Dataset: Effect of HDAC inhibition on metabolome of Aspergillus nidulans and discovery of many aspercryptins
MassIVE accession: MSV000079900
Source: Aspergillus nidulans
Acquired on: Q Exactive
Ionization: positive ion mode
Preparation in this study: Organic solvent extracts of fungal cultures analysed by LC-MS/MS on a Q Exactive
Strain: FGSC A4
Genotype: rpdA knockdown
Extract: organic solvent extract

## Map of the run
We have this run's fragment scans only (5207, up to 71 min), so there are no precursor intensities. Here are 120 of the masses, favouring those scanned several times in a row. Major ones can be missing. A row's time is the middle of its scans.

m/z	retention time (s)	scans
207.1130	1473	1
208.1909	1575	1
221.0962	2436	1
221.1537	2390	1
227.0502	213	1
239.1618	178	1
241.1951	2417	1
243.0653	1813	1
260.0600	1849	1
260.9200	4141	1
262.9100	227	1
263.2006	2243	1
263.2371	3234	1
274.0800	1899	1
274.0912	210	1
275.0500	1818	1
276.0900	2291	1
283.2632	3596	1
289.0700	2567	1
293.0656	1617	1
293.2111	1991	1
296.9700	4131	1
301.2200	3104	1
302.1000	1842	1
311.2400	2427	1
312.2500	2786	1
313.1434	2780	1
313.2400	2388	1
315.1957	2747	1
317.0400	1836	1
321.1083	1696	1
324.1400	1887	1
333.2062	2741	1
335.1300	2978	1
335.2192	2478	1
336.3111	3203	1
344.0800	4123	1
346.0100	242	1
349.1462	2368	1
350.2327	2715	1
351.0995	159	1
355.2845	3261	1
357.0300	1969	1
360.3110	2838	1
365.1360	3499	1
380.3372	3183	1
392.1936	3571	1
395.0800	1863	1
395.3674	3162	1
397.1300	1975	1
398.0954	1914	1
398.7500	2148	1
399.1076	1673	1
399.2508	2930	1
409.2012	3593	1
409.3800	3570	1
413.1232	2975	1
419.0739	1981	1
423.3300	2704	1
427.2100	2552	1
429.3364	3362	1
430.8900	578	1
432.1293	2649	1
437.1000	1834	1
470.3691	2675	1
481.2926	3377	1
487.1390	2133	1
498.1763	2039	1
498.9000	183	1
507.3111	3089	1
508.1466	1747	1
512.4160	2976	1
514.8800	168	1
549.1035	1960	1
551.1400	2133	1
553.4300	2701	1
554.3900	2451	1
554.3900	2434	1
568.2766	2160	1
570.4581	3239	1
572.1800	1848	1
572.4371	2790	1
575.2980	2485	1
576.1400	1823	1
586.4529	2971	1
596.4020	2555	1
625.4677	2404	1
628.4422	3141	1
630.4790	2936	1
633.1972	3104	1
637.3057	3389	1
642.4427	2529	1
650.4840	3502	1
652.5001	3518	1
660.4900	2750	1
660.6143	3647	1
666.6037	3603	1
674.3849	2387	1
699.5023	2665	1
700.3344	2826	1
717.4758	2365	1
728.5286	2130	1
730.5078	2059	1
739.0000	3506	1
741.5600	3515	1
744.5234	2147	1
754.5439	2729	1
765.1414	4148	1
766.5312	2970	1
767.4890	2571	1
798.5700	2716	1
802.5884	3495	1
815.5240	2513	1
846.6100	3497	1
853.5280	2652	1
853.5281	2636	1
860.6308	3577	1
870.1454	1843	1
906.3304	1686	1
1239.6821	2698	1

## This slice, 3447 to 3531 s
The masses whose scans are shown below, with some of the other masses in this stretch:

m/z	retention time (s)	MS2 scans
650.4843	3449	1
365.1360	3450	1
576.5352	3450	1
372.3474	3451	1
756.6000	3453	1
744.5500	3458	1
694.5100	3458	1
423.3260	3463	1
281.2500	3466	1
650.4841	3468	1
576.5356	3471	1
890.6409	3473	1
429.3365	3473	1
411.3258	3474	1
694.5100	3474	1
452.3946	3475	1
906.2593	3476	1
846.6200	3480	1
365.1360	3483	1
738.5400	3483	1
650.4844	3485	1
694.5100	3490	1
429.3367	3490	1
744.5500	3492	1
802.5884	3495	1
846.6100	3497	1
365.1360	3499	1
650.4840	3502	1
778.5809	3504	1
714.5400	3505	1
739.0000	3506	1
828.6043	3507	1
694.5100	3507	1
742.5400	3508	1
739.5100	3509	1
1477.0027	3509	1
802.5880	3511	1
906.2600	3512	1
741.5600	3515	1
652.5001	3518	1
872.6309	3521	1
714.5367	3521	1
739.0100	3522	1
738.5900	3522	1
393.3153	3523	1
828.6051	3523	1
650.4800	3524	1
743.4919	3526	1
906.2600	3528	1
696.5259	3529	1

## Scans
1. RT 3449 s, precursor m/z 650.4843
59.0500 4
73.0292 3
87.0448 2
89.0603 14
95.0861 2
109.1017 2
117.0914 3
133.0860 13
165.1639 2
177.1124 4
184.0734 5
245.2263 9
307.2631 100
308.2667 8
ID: C34H68NO10+; most likely C34H64O10 as [M+NH4]+. No structure assigned. Confidence 0.94. Likely class: Fatty Acyls.
Peaks:
59.0500 = C3H7O+
245.2263 = C18H29+
307.2631 = C20H35O2+
Chance of each structure for C34H64O10 [M+NH4]+:
CCCCCC=CCC=CCCCCCCCC(=O)OCCOCCOCCOCCOCCOCCOCCOCCO (in silico), p=0.20
other, p=0.80

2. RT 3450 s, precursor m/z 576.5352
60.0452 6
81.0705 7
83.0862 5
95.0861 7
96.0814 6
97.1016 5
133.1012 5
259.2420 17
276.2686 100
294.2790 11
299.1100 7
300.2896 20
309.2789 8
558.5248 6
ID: C37H70NO3+; most likely C37H69NO3 as [M+H]+. No structure assigned. Confidence 0.82.
Peaks:
60.0452 = C2H6NO+
81.0705 = C6H9+
83.0862 = C6H11+
95.0861 = C7H11+
96.0814 = C6H10N+
97.1016 = C7H13+
133.1012 = C10H13+
259.2420 = C19H31+
276.2686 = C19H34N+
294.2790 = C19H36NO+
300.2896 = C18H38NO2+
309.2789 = C20H37O2+
558.5248 = C37H68NO2+ (H2O lost)

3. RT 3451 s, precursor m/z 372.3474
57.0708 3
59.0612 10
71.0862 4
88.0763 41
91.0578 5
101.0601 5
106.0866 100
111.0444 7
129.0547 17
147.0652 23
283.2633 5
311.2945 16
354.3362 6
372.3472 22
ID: Ion formula probably C22H46NO3+. Confidence 0.80.
Peaks:
71.0862 = C5H11+
88.0763 = C4H10NO+
101.0601 = C5H9O2+
106.0866 = C4H12NO2+
111.0444 = C6H7O2+
129.0547 = C6H9O3+
283.2633 = C18H35O2+ (C4H11NO lost)
311.2945 = C20H39O2+ (C2H7NO lost)
354.3362 = C22H44NO2+ (H2O lost)
372.3472 = C22H46NO3+ (precursor)
Chance of each structure for C22H45NO3 [M+H]+:
N,N-bis(2-hydroxyethyl)octadecanamide, CCCCCCCCCCCCCCCCCC(=O)N(CCO)CCO, p=0.13
2-(2-hydroxyethylamino)ethyl octadecanoate, CCCCCCCCCCCCCCCCCC(=O)OCCNCCO, p=0.04
other, p=0.83

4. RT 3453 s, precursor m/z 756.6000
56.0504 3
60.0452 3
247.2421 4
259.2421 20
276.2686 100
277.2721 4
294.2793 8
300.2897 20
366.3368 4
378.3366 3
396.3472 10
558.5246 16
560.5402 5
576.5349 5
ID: C43H82NO9+; most likely C43H81NO9 as [M+H]+. No structure assigned. Confidence 0.98. Likely class: Sphingolipids.
Peaks:
247.2421 = C18H31+
259.2421 = C19H31+
276.2686 = C19H34N+
294.2793 = C19H36NO+
300.2897 = C18H38NO2+
366.3368 = C23H44NO2+
396.3472 = C24H46NO3+
558.5246 = C37H68NO2+ (C6H14O7 lost)
560.5402 = C37H70NO2+ (C6H12O7 lost)
576.5349 = C37H70NO3+ (C6H12O6 lost)

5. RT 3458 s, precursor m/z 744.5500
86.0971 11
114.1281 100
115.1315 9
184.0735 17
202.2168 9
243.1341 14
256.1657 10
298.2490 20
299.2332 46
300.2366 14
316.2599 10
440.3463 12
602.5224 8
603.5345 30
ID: Ion formula probably C41H77NO8P+. What was isolated is the M+2 isotope of that ion. Confidence 0.52.

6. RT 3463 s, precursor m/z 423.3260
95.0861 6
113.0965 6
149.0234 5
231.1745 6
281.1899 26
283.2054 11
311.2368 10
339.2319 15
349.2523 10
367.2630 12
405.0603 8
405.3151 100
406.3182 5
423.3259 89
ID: Ion formula probably C29H43O2+. Confidence 0.83.
Peaks:
95.0861 = C7H11+
113.0965 = C7H13O+
231.1745 = C16H23O+ (C13H20O lost)
281.1899 = C20H25O+ (C9H18O lost)
283.2054 = C20H27O+ (C9H16O lost)
311.2368 = C22H31O+ (C7H12O lost)
339.2319 = C23H31O2+ (C6H12 lost)
349.2523 = C25H33O+ (C4H10O lost)
367.2630 = C25H35O2+ (C4H8 lost)
405.3151 = C29H41O+ (H2O lost)
423.3259 = C29H43O2+ (precursor)

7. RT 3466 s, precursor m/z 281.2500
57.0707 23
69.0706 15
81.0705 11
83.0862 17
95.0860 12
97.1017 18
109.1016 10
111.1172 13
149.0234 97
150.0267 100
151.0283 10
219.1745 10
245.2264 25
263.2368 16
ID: Low-mass fragments fit 97.1017 C7H13+, 95.0860 C7H11+, 83.0862 C6H11+, 81.0705 C6H9+, 69.0706 C5H9+, 57.0707 C4H9+.

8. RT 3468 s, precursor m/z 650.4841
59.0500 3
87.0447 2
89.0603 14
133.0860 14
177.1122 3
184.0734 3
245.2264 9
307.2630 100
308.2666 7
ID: C34H68NO10+; most likely C34H64O10 as [M+NH4]+. No structure assigned. Confidence 0.94. Likely class: Fatty Acyls.
Peaks:
245.2264 = C18H29+
307.2630 = C20H35O2+
Chance of each structure for C34H64O10 [M+NH4]+:
CCCCCC=CCC=CCCCCCCCC(=O)OCCOCCOCCOCCOCCOCCOCCOCCO (in silico), p=0.20
other, p=0.80

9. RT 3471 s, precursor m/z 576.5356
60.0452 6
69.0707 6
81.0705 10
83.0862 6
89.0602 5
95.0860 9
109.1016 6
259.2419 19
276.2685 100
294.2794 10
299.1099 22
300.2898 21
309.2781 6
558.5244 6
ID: C37H70NO3+; most likely C37H69NO3 as [M+H]+. No structure assigned. Confidence 0.81.
Peaks:
60.0452 = C2H6NO+
69.0707 = C5H9+
81.0705 = C6H9+
83.0862 = C6H11+
95.0860 = C7H11+
109.1016 = C8H13+
259.2419 = C19H31+
276.2685 = C19H34N+
294.2794 = C19H36NO+
300.2898 = C18H38NO2+
309.2781 = C20H37O2+
558.5244 = C37H68NO2+ (H2O lost)

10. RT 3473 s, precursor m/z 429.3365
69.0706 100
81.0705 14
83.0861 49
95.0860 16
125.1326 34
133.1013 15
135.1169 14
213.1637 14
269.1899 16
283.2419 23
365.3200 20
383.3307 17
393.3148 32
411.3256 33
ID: Ion formula C28H45O3+; adduct and structure open. Confidence 1.00.
Peaks:
69.0706 = C5H9+
81.0705 = C6H9+
83.0861 = C6H11+
95.0860 = C7H11+
125.1326 = C9H17+
133.1013 = C10H13+
135.1169 = C10H15+
213.1637 = C16H21+
269.1899 = C19H25O+ (C9H20O2 lost)
283.2419 = C21H31+ (C7H14O3 lost)
365.3200 = C27H41+ (CH2O2 + H2O lost)
383.3307 = C27H43O+ (CH2O2 lost)
393.3148 = C28H41O+ (2 H2O lost)
411.3256 = C28H43O2+ (H2O lost)
Chance of each structure for C28H44O3 [M+H]+:
Ergosterol peroxide, CC(C)C(C)C=CC(C)C1CCC2C1(C)CCC1C23C=CC2(CC(O)CCC12C)OO3, p=0.06
3beta,5alpha-dihydroxyergosta-7,22-dien-6-one, CC(C)C(C)C=CC(C)C1CCC2C3=CC(=O)C4(O)CC(O)CCC4(C)C3CCC21C, p=0.05
other, p=0.89

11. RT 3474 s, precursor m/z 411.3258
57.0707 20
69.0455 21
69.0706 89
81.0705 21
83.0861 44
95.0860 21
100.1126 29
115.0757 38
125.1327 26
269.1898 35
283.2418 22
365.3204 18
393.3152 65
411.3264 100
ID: Ion formula C28H43O2+; adduct and structure open. Confidence 0.99.
Peaks:
57.0707 = C4H9+
69.0706 = C5H9+
81.0705 = C6H9+
83.0861 = C6H11+
95.0860 = C7H11+
115.0757 = C6H11O2+
125.1327 = C9H17+
269.1898 = C19H25O+ (C9H18O lost)
283.2418 = C21H31+ (C7H12O2 lost)
365.3204 = C27H41+ (CH2O2 lost)
393.3152 = C28H41O+ (H2O lost)
411.3264 = C28H43O2+ (precursor)

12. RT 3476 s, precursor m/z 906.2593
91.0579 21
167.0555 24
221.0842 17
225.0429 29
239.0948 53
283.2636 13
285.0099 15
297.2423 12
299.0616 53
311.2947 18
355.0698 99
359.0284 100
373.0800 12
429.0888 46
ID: Likely siloxane background ion. Confidence 0.95.

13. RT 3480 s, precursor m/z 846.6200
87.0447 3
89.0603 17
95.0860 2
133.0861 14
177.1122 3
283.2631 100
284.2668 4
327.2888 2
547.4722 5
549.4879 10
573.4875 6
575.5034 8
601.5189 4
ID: [M+NH4]+ of C42H84O15; probably CCCCCCCCCCCCCCCC(=O)OCCOCCOCCOCCOCCOCCOCCOCCOCCOCCOCCOCCOCCO or a near isomer. Confidence 0.72.
Peaks:
89.0603 = C4H9O2+
133.0861 = C6H13O3+
283.2631 = C18H35O2+

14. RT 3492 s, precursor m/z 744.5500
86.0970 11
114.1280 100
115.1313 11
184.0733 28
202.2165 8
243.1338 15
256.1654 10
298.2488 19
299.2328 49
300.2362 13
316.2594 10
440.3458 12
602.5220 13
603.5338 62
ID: The ion is best explained as C41H79NO8P+.
Peaks:
86.0970 = C5H12N+
114.1280 = C7H16N+
184.0733 = C5H15NO4P+
202.2165 = C12H28NO+
603.5338 = C39H71O4+ (C2H8NO4P lost)

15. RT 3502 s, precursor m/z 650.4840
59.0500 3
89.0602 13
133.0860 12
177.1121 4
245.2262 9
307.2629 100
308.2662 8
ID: C34H68NO10+; most likely C34H64O10 as [M+NH4]+. No structure assigned. Confidence 0.90.
Peaks:
245.2262 = C18H29+
307.2629 = C20H35O2+
Chance of each structure for C34H64O10 [M+NH4]+:
CCCCCC=CCC=CCCCCCCCC(=O)OCCOCCOCCOCCOCCOCCOCCOCCO (in silico), p=0.19
other, p=0.81

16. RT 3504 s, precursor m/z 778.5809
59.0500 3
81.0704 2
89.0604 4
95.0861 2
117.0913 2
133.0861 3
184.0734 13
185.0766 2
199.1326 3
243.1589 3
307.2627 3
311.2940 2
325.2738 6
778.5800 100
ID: Low-mass fragments fit 95.0861 C7H11+, 89.0604 C4H9O2+, 81.0704 C6H9+, 59.0500 C3H7O+. Possible markers: 89.0604 (polyethylene glycol unit).

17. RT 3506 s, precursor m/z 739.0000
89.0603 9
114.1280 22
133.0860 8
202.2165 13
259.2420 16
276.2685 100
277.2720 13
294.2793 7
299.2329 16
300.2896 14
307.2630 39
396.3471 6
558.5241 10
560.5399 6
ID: Low-mass fragments fit 114.1280 C7H16N+, 89.0603 C4H9O2+.

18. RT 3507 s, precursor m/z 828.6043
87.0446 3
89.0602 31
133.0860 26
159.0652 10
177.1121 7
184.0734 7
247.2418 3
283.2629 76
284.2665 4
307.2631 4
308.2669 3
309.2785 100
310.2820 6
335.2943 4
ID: [M+NH4]+ of C42H82O14; a weak lead is CCCCCCCCC=CCCCCCCCC(=O)OCCOCCOCCOCCOCCOCCOCCOCCOCCOCCOCCOCCO or something close to it. Confidence 0.63.
Peaks:
89.0602 = C4H9O2+
133.0860 = C6H13O3+
159.0652 = C7H11O4+
177.1121 = C8H17O4+
283.2629 = C18H35O2+
309.2785 = C20H37O2+
335.2943 = C22H39O2+

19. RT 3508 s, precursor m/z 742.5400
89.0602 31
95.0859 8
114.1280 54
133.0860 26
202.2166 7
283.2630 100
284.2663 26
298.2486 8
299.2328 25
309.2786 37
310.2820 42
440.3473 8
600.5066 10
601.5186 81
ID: [M+H]+ of PE 36:3, C41H76NO8P (rule-based lipid annotation).
Peaks:
95.0859 = C7H11+
114.1280 = C7H16N+
202.2166 = C12H28NO+
283.2630 = C18H35O2+
309.2786 = C20H37O2+
601.5186 = C39H69O4+ (C2H8NO4P lost)

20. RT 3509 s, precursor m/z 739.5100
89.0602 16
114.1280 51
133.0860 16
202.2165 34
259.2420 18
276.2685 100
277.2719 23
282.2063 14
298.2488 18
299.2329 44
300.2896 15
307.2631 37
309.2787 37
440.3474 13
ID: Low-mass fragments fit 114.1280 C7H16N+, 89.0602 C4H9O2+. Possible markers: 89.0602 (polyethylene glycol unit).

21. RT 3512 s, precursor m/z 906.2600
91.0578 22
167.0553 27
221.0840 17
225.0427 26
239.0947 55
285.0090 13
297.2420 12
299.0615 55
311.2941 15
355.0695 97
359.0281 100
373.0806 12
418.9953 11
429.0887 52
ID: Likely siloxane background ion. Confidence 0.95.

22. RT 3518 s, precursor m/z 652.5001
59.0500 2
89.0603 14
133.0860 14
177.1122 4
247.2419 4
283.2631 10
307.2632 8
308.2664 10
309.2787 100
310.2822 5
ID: [M+NH4]+ of C34H66O10; a weak lead is CCCCCCCCC=CCCCCCCCC(=O)OCCOCCOCCOCCOCCOCCOCCOCCO or something close to it. Confidence 0.57. Likely class: Fatty Acyls.
Peaks:
283.2631 = C18H35O2+
307.2632 = C20H35O2+
309.2787 = C20H37O2+

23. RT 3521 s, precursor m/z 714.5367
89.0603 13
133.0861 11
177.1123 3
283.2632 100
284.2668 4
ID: [M+NH4]+ of C36H72O12; probably CCCCCCCCCCCCCCCC(=O)OCCOCCOCCOCCOCCOCCOCCOCCOCCOCCO or a near isomer. Confidence 0.74.
Peaks:
89.0603 = C4H9O2+
133.0861 = C6H13O3+
283.2632 = C18H35O2+

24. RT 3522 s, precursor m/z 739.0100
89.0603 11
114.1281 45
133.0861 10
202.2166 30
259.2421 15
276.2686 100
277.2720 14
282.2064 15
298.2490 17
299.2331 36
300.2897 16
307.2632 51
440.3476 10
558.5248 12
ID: Low-mass fragments fit 114.1281 C7H16N+, 89.0603 C4H9O2+.

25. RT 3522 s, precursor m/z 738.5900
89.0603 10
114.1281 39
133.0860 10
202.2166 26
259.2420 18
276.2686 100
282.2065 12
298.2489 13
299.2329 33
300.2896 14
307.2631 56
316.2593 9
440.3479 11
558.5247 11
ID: C43H80NO8+; most likely C43H79NO8 as [M+H]+. No structure assigned. Confidence 0.87. Likely class: Sphingolipids.
Peaks:
114.1281 = C7H16N+
202.2166 = C12H28NO+
259.2420 = C19H31+
276.2686 = C19H34N+
282.2065 = C16H28NO3+
300.2896 = C18H38NO2+
307.2631 = C20H35O2+
558.5247 = C37H68NO2+ (C6H12O6 lost)

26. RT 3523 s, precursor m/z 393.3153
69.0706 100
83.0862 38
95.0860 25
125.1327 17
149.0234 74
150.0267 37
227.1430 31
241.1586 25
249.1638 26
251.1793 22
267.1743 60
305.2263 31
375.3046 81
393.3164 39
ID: Ion formula C28H41O+; adduct and structure open. Confidence 0.96.
Peaks:
69.0706 = C5H9+
83.0862 = C6H11+
95.0860 = C7H11+
125.1327 = C9H17+
227.1430 = C16H19O+ (C12H22 lost)
241.1586 = C17H21O+ (C11H20 lost)
249.1638 = C19H21+ (C9H20O lost)
251.1793 = C19H23+ (C9H18O lost)
267.1743 = C19H23O+ (C9H18 lost)
305.2263 = C23H29+ (C5H12O lost)
375.3046 = C28H39+ (H2O lost)
393.3164 = C28H41O+ (precursor)

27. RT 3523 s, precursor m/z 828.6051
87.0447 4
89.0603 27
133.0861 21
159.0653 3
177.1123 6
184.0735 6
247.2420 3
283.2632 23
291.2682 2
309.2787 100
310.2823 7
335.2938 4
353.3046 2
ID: [M+NH4]+ of C42H82O14; a weak lead is CCCCCCCCC=CCCCCCCCC(=O)OCCOCCOCCOCCOCCOCCOCCOCCOCCOCCOCCOCCO or something close to it. Confidence 0.66.
Peaks:
89.0603 = C4H9O2+
133.0861 = C6H13O3+
177.1123 = C8H17O4+
283.2632 = C18H35O2+
309.2787 = C20H37O2+

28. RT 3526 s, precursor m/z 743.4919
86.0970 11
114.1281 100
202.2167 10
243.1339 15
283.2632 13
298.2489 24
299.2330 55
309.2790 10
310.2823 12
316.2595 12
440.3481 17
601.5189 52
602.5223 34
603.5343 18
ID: Ion formula probably C36H67N6O10+. Confidence 0.53.
Peaks:
86.0970 = C5H12N+
114.1281 = C7H16N+
202.2167 = C12H28NO+
243.1339 = C11H19N2O4+
283.2632 = C18H35O2+
298.2489 = C16H32N3O2+
299.2330 = C16H31N2O3+
309.2790 = C20H37O2+
316.2595 = C16H34N3O3+

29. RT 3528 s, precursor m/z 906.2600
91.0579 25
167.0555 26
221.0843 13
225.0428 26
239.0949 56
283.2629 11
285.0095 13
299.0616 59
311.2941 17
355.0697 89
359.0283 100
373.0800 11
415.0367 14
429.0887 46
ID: Likely siloxane background ion. Confidence 0.95.

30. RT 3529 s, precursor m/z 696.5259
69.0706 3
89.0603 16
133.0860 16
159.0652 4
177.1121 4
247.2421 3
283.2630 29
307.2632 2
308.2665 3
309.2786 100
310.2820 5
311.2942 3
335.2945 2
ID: [M+NH4]+ of C36H70O11; a weak lead is CCCCCCCCC=CCCCCCCCC(=O)OCCOCCOCCOCCOCCOCCOCCOCCOCCO or something close to it. Confidence 0.63. Likely class: Fatty Acyls.
Peaks:
89.0603 = C4H9O2+
133.0860 = C6H13O3+
283.2630 = C18H35O2+
309.2786 = C20H37O2+

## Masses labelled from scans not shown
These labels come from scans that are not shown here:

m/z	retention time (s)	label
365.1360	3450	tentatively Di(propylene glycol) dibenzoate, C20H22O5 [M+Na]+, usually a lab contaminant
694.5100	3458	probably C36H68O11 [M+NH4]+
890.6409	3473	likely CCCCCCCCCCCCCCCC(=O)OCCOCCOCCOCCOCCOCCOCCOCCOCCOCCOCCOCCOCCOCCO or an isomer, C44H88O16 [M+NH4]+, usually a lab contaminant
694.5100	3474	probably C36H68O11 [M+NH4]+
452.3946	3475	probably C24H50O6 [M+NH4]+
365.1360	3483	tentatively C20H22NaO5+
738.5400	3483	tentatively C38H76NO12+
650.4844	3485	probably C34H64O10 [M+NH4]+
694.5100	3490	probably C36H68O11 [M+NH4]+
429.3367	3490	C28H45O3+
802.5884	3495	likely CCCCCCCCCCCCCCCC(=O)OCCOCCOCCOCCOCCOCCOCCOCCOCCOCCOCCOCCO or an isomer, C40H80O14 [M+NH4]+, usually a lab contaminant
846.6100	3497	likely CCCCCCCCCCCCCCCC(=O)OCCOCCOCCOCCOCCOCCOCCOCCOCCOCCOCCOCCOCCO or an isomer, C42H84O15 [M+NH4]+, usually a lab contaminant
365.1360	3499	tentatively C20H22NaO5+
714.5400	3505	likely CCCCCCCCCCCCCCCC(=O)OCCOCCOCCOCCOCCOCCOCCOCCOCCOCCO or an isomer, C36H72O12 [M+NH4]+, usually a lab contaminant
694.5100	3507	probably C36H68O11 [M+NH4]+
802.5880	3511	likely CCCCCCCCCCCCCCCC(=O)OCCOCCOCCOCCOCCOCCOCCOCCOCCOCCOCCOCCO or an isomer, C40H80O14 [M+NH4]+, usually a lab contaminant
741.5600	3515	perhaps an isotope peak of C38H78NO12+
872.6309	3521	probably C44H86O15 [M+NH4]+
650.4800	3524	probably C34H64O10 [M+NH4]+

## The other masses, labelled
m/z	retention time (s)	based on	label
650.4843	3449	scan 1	probably C34H64O10 [M+NH4]+
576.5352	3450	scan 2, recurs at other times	probably C37H69NO3 [M+H]+ (perhaps background, or a peak's tail)
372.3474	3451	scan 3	tentatively C22H46NO3+
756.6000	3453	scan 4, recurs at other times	probably C43H81NO9 [M+H]+ (perhaps background, or a peak's tail)
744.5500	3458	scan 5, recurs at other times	perhaps an isotope peak of C41H77NO8P+ (perhaps background, or a peak's tail)
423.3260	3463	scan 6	tentatively C29H43O2+
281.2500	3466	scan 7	unknown
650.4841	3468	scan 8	probably C34H64O10 [M+NH4]+
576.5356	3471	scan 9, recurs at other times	probably C37H69NO3 [M+H]+ (perhaps background, or a peak's tail)
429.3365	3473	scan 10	C28H45O3+
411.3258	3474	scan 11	C28H43O2+
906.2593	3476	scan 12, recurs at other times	probably a siloxane background ion (perhaps background, or a peak's tail)
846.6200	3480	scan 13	likely CCCCCCCCCCCCCCCC(=O)OCCOCCOCCOCCOCCOCCOCCOCCOCCOCCOCCOCCOCCO or an isomer, C42H84O15 [M+NH4]+, usually a lab contaminant
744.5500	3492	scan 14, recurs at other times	C41H79NO8P+ (perhaps background, or a peak's tail)
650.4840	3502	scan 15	probably C34H64O10 [M+NH4]+
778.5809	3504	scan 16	unknown
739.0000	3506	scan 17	unknown
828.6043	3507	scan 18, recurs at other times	tentatively CCCCCCCCC=CCCCCCCCC(=O)OCCOCCOCCOCCOCCOCCOCCOCCOCCOCCOCCOCCO or an isomer, C42H82O14 [M+NH4]+, usually a lab contaminant (perhaps background, or a peak's tail)
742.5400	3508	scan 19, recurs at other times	PE 36:3, C41H76NO8P [M+H]+ (perhaps background, or a peak's tail)
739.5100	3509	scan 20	unknown
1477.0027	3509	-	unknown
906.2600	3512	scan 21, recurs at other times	probably a siloxane background ion (perhaps background, or a peak's tail)
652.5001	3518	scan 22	tentatively CCCCCCCCC=CCCCCCCCC(=O)OCCOCCOCCOCCOCCOCCOCCOCCO or an isomer, C34H66O10 [M+NH4]+, usually a lab contaminant
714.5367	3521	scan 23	likely CCCCCCCCCCCCCCCC(=O)OCCOCCOCCOCCOCCOCCOCCOCCOCCOCCO or an isomer, C36H72O12 [M+NH4]+, usually a lab contaminant
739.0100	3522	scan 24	unknown
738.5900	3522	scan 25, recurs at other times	probably C43H79NO8 [M+H]+ (perhaps background, or a peak's tail)
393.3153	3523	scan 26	C28H41O+
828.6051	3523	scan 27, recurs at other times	tentatively CCCCCCCCC=CCCCCCCCC(=O)OCCOCCOCCOCCOCCOCCOCCOCCOCCOCCOCCOCCO or an isomer, C42H82O14 [M+NH4]+, usually a lab contaminant (perhaps background, or a peak's tail)
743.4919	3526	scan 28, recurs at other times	tentatively C36H67N6O10+ (perhaps background, or a peak's tail)
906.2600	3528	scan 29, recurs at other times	probably a siloxane background ion (perhaps background, or a peak's tail)
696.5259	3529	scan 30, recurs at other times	tentatively CCCCCCCCC=CCCCCCCCC(=O)OCCOCCOCCOCCOCCOCCOCCOCCOCCO or an isomer, C36H70O11 [M+NH4]+, usually a lab contaminant (perhaps background, or a peak's tail)